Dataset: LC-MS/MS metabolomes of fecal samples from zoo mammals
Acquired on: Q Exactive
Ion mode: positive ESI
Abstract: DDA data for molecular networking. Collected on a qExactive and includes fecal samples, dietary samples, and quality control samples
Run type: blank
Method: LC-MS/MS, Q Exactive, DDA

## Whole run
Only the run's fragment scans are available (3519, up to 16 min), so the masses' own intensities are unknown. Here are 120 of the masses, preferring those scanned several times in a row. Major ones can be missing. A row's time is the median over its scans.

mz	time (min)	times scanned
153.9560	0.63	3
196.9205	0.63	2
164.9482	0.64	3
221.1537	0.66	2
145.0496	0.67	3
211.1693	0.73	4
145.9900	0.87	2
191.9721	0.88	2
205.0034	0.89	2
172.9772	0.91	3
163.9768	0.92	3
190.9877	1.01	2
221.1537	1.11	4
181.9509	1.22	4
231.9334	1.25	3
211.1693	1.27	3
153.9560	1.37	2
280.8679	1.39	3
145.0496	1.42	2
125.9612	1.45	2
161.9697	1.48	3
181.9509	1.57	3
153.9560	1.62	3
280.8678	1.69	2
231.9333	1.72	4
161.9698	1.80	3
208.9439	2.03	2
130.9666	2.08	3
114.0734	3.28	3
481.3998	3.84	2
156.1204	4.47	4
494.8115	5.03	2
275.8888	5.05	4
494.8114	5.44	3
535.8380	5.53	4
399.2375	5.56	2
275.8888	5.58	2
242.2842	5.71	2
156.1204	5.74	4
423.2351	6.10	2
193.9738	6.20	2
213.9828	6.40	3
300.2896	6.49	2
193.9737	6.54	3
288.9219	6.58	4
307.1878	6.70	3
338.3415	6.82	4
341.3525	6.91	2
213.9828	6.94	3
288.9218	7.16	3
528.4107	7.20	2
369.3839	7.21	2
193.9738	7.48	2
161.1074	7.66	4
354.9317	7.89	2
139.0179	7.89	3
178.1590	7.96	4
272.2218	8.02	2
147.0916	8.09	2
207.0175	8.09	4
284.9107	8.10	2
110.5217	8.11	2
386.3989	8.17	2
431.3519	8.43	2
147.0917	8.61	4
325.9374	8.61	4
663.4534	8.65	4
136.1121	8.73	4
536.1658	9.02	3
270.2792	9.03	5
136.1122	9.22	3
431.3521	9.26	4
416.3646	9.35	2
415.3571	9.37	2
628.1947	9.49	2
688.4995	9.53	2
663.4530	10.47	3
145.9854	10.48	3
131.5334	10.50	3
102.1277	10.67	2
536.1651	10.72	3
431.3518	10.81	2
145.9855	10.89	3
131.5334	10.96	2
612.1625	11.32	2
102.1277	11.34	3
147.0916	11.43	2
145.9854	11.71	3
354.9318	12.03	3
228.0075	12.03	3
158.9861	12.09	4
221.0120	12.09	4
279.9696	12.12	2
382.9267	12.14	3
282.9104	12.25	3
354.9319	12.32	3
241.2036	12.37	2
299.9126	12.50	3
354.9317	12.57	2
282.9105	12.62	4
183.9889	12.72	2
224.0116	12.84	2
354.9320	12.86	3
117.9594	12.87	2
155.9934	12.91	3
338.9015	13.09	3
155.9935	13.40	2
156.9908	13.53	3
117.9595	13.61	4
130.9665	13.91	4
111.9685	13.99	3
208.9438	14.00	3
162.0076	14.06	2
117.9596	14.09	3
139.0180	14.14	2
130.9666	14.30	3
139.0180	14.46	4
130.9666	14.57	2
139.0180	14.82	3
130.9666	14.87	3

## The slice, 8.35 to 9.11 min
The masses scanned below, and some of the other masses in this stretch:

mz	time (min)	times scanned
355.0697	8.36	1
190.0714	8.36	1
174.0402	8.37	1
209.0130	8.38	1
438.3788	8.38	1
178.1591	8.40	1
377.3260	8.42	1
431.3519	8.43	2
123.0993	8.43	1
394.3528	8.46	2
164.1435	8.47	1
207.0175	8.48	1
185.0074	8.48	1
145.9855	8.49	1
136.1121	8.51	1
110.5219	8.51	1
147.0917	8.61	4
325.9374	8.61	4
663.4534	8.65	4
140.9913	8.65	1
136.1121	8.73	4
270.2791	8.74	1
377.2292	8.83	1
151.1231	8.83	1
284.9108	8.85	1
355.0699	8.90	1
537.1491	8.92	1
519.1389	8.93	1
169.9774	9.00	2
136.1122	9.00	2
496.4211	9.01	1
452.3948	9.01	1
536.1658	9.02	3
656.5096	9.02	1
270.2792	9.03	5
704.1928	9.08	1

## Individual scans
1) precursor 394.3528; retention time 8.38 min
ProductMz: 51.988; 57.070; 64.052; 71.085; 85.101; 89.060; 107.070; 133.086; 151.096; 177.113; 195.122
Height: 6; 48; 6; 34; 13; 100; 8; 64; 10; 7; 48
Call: C21H48NO5+; most likely C21H44O5 as [M+NH4]+. No structure assigned. Class: Organooxygen compounds.
Annotated peaks: 57.070: C4H9+; 71.085: C5H11+; 85.101: C6H13+; 107.070: C4H11O3+; 151.096: C6H15O4+; 195.122: C8H19O5+

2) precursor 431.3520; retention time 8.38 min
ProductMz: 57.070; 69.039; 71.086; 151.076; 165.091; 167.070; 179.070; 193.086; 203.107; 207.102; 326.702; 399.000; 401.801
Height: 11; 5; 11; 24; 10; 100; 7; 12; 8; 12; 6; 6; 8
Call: The ion is best explained as C28H47O3+.
Annotated peaks: 57.070: C4H9+; 71.086: C5H11+; 151.076: C9H11O2+; 165.091: C10H13O2+; 167.070: C9H11O3+; 179.070: C10H11O3+; 193.086: C11H13O3+; 203.107: C13H15O2+; 207.102: C12H15O3+

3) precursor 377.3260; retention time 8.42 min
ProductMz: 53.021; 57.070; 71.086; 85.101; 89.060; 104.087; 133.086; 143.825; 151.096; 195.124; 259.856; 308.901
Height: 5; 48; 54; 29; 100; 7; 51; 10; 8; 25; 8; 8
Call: Elutes with scan 1, and the two masses fit one molecule, C21H44O5, as [M+NH4]+ there and [M+H]+ here. [M+H]+ of C21H44O5; a weak lead is 2-[2-[2-(2-tridecoxyethoxy)ethoxy]ethoxy]ethanol, CCCCCCCCCCCCCOCCOCCOCCOCCO or something close to it.
Annotated peaks: 57.070: C4H9+; 71.086: C5H11+; 85.101: C6H13+; 151.096: C6H15O4+

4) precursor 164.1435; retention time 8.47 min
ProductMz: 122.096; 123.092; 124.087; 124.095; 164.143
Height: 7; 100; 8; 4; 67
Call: Unknown.

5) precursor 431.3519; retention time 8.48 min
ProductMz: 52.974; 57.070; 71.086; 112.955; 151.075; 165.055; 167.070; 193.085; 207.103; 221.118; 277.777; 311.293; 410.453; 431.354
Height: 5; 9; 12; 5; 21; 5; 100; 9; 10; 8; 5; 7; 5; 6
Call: The ion is best explained as C28H47O3+.
Annotated peaks: 57.070: C4H9+; 71.086: C5H11+; 151.075: C9H11O2+; 165.055: C9H9O3+; 167.070: C9H11O3+; 193.085: C11H13O3+; 221.118: C13H17O3+; 311.293: C20H39O2+; 431.354: precursor

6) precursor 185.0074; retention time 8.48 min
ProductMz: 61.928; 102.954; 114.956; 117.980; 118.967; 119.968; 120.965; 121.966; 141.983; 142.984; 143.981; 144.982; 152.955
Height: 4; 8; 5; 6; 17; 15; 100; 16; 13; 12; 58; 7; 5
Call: Reads as inorganic or metal-containing ion.

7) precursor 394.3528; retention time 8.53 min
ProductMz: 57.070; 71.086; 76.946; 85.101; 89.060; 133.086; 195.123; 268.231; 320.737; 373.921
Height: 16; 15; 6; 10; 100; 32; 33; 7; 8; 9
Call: Comes out with scan 3, and the two masses fit one molecule, C21H44O5, as [M+H]+ there and [M+NH4]+ here. The ion is then C21H48NO5+.
Annotated peaks: 57.070: C4H9+; 71.086: C5H11+; 85.101: C6H13+; 195.123: C8H19O5+

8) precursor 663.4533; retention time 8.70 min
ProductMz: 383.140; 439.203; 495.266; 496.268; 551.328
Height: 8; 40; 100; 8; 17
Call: Likely Tris(2,4-di-tert-butylphenyl)phosphate, CC(C)(C)c1ccc(OP(=O)(Oc2ccc(C(C)(C)C)cc2C(C)(C)C)Oc2ccc(C(C)(C)C)cc2C(C)(C)C)c(C(C)(C)C)c1 (C42H63O4P, [M+H]+).
Annotated peaks: 383.140: C22H24O4P+; 439.203: C26H32O4P+; 495.266: C30H40O4P+; 551.328: C34H48O4P+
Chance of each structure for C42H63O4P [M+H]+: Tris(2,4-di-tert-butylphenyl)phosphate, CC(C)(C)c1ccc(OP(=O)(Oc2ccc(C(C)(C)C)cc2C(C)(C)C)Oc2ccc(C(C)(C)C)cc2C(C)(C)C)c(C(C)(C)C)c1 (0.81); something else (0.19)

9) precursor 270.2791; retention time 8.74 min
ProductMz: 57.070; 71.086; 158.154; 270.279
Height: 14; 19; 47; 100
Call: C17H36NO+; most likely C17H35NO as [M+H]+. No structure assigned.
Annotated peaks: 57.070: C4H9+; 71.086: C5H11+; 158.154: C9H20NO+; 270.279: precursor
Chance of each structure for C17H35NO [M+H]+: N,N-bis(2-ethylhexyl)formamide, CCCCC(CC)CN(C=O)CC(CC)CCCC (0.28); N,N-dioctylformamide, CCCCCCCCN(C=O)CCCCCCCC (0.06); N-octylnonanamide, CCCCCCCCNC(=O)CCCCCCCC (0.04); something else (0.62)

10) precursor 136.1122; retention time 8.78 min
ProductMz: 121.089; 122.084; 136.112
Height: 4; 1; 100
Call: Composition C9H14N+; not identified further.
Annotated peaks: 121.089: C8H11N+•; 136.112: precursor

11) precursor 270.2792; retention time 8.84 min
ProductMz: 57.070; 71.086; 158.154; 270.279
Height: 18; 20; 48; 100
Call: C17H36NO+; most likely C17H35NO as [M+H]+. No structure assigned.
Annotated peaks: 57.070: C4H9+; 71.086: C5H11+; 158.154: C9H20NO+; 270.279: precursor
Chance of each structure for C17H35NO [M+H]+: N,N-bis(2-ethylhexyl)formamide, CCCCC(CC)CN(C=O)CC(CC)CCCC (0.28); N,N-dioctylformamide, CCCCCCCCN(C=O)CCCCCCCC (0.06); N-octylnonanamide, CCCCCCCCNC(=O)CCCCCCCC (0.04); something else (0.62)

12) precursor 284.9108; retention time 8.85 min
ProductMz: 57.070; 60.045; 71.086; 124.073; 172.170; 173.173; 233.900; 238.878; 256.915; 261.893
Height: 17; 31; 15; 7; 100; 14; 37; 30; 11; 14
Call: Precursor loses CO to 256.915.

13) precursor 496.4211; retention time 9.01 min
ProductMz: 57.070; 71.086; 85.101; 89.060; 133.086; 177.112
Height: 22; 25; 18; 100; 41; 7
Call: [M+NH4]+ of C26H54O7; a weak lead is 3,6,9,12,15,18-Hexaoxadotriacontan-1-ol, CCCCCCCCCCCCCCOCCOCCOCCOCCOCCOCCO or something close to it.
Annotated peaks: 57.070: C4H9+; 71.086: C5H11+; 85.101: C6H13+

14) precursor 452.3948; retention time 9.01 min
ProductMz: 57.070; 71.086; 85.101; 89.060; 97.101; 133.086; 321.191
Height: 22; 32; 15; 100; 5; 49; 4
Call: [M+NH4]+ of C24H50O6; a weak lead is CCCCCCCCCCCCCCOCCOCCOCCOCCOCCO or something close to it.
Annotated peaks: 57.070: C4H9+; 71.086: C5H11+; 85.101: C6H13+; 97.101: C7H13+

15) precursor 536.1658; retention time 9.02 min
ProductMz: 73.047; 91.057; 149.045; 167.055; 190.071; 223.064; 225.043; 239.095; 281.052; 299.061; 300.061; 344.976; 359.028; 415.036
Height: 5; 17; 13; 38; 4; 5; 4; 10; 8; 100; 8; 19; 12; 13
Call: Reads as siloxane background ion.

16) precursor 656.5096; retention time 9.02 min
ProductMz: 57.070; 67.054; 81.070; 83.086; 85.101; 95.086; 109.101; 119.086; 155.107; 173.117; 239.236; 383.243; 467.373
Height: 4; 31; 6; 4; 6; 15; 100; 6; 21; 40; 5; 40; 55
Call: Best ion formula, uncertain: C37H70NO8+.
Annotated peaks: 57.070: C4H9+; 67.054: C5H7+; 81.070: C6H9+; 83.086: C6H11+; 85.101: C6H13+; 95.086: C7H11+; 109.101: C8H13+; 119.086: C9H11+; 155.107: C9H15O2+; 173.117: C9H17O3+; 239.236: C16H31O+; 383.243: C21H35O6+; 467.373: C28H51O5+

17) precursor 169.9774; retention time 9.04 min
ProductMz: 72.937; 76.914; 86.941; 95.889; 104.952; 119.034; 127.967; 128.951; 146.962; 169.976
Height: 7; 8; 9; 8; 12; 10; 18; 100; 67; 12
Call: Reads as inorganic or metal-containing ion.

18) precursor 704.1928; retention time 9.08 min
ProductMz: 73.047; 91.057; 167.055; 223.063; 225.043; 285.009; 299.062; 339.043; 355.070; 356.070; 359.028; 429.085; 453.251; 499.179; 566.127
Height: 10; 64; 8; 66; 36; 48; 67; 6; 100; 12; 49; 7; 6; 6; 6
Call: Reads as siloxane background ion.

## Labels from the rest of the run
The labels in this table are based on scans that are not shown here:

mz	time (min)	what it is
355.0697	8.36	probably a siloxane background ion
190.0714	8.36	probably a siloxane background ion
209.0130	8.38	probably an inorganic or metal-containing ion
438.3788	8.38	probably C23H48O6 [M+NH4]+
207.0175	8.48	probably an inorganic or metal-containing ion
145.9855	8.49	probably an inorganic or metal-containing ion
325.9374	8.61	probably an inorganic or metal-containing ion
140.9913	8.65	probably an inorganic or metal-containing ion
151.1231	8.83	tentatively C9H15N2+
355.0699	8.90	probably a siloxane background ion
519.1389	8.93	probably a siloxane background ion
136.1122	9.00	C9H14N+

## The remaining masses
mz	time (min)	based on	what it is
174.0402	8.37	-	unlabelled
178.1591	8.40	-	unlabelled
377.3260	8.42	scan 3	tentatively 2-[2-[2-(2-tridecoxyethoxy)ethoxy]ethoxy]ethanol or an isomer, C21H44O5 [M+H]+, usually a lab contaminant
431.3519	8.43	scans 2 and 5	C28H47O3+
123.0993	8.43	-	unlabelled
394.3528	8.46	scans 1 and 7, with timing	probably [M+NH4]+ of the molecule that gives 377.3260 (C21H44O5), usually a lab contaminant
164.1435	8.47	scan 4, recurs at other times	unlabelled (perhaps background, or a peak's tail)
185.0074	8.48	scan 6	probably an inorganic or metal-containing ion
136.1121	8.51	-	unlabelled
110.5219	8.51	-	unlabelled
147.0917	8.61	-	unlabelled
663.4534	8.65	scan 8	likely Tris(2,4-di-tert-butylphenyl)phosphate, C42H63O4P [M+H]+, usually a lab contaminant
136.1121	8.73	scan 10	C9H14N+
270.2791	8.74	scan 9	probably C17H35NO [M+H]+
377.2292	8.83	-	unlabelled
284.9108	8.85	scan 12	unlabelled
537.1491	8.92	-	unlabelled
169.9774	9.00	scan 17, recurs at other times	probably an inorganic or metal-containing ion (perhaps background, or a peak's tail)
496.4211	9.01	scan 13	tentatively 3,6,9,12,15,18-Hexaoxadotriacontan-1-ol or an isomer, C26H54O7 [M+NH4]+, usually a lab contaminant
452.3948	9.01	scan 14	tentatively CCCCCCCCCCCCCCOCCOCCOCCOCCOCCO or an isomer, C24H50O6 [M+NH4]+, usually a lab contaminant
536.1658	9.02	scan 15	probably a siloxane background ion
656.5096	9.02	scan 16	tentatively C37H70NO8+
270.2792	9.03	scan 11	probably C17H35NO [M+H]+
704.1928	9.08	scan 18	probably a siloxane background ion

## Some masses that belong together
- At 8.42 min, 2 masses probably come from one molecule, tentatively 2-[2-[2-(2-tridecoxyethoxy)ethoxy]ethoxy]ethanol or an isomer (C21H44O5), usually a lab contaminant: 377.3260 [M+H]+ and 394.3528 [M+NH4]+.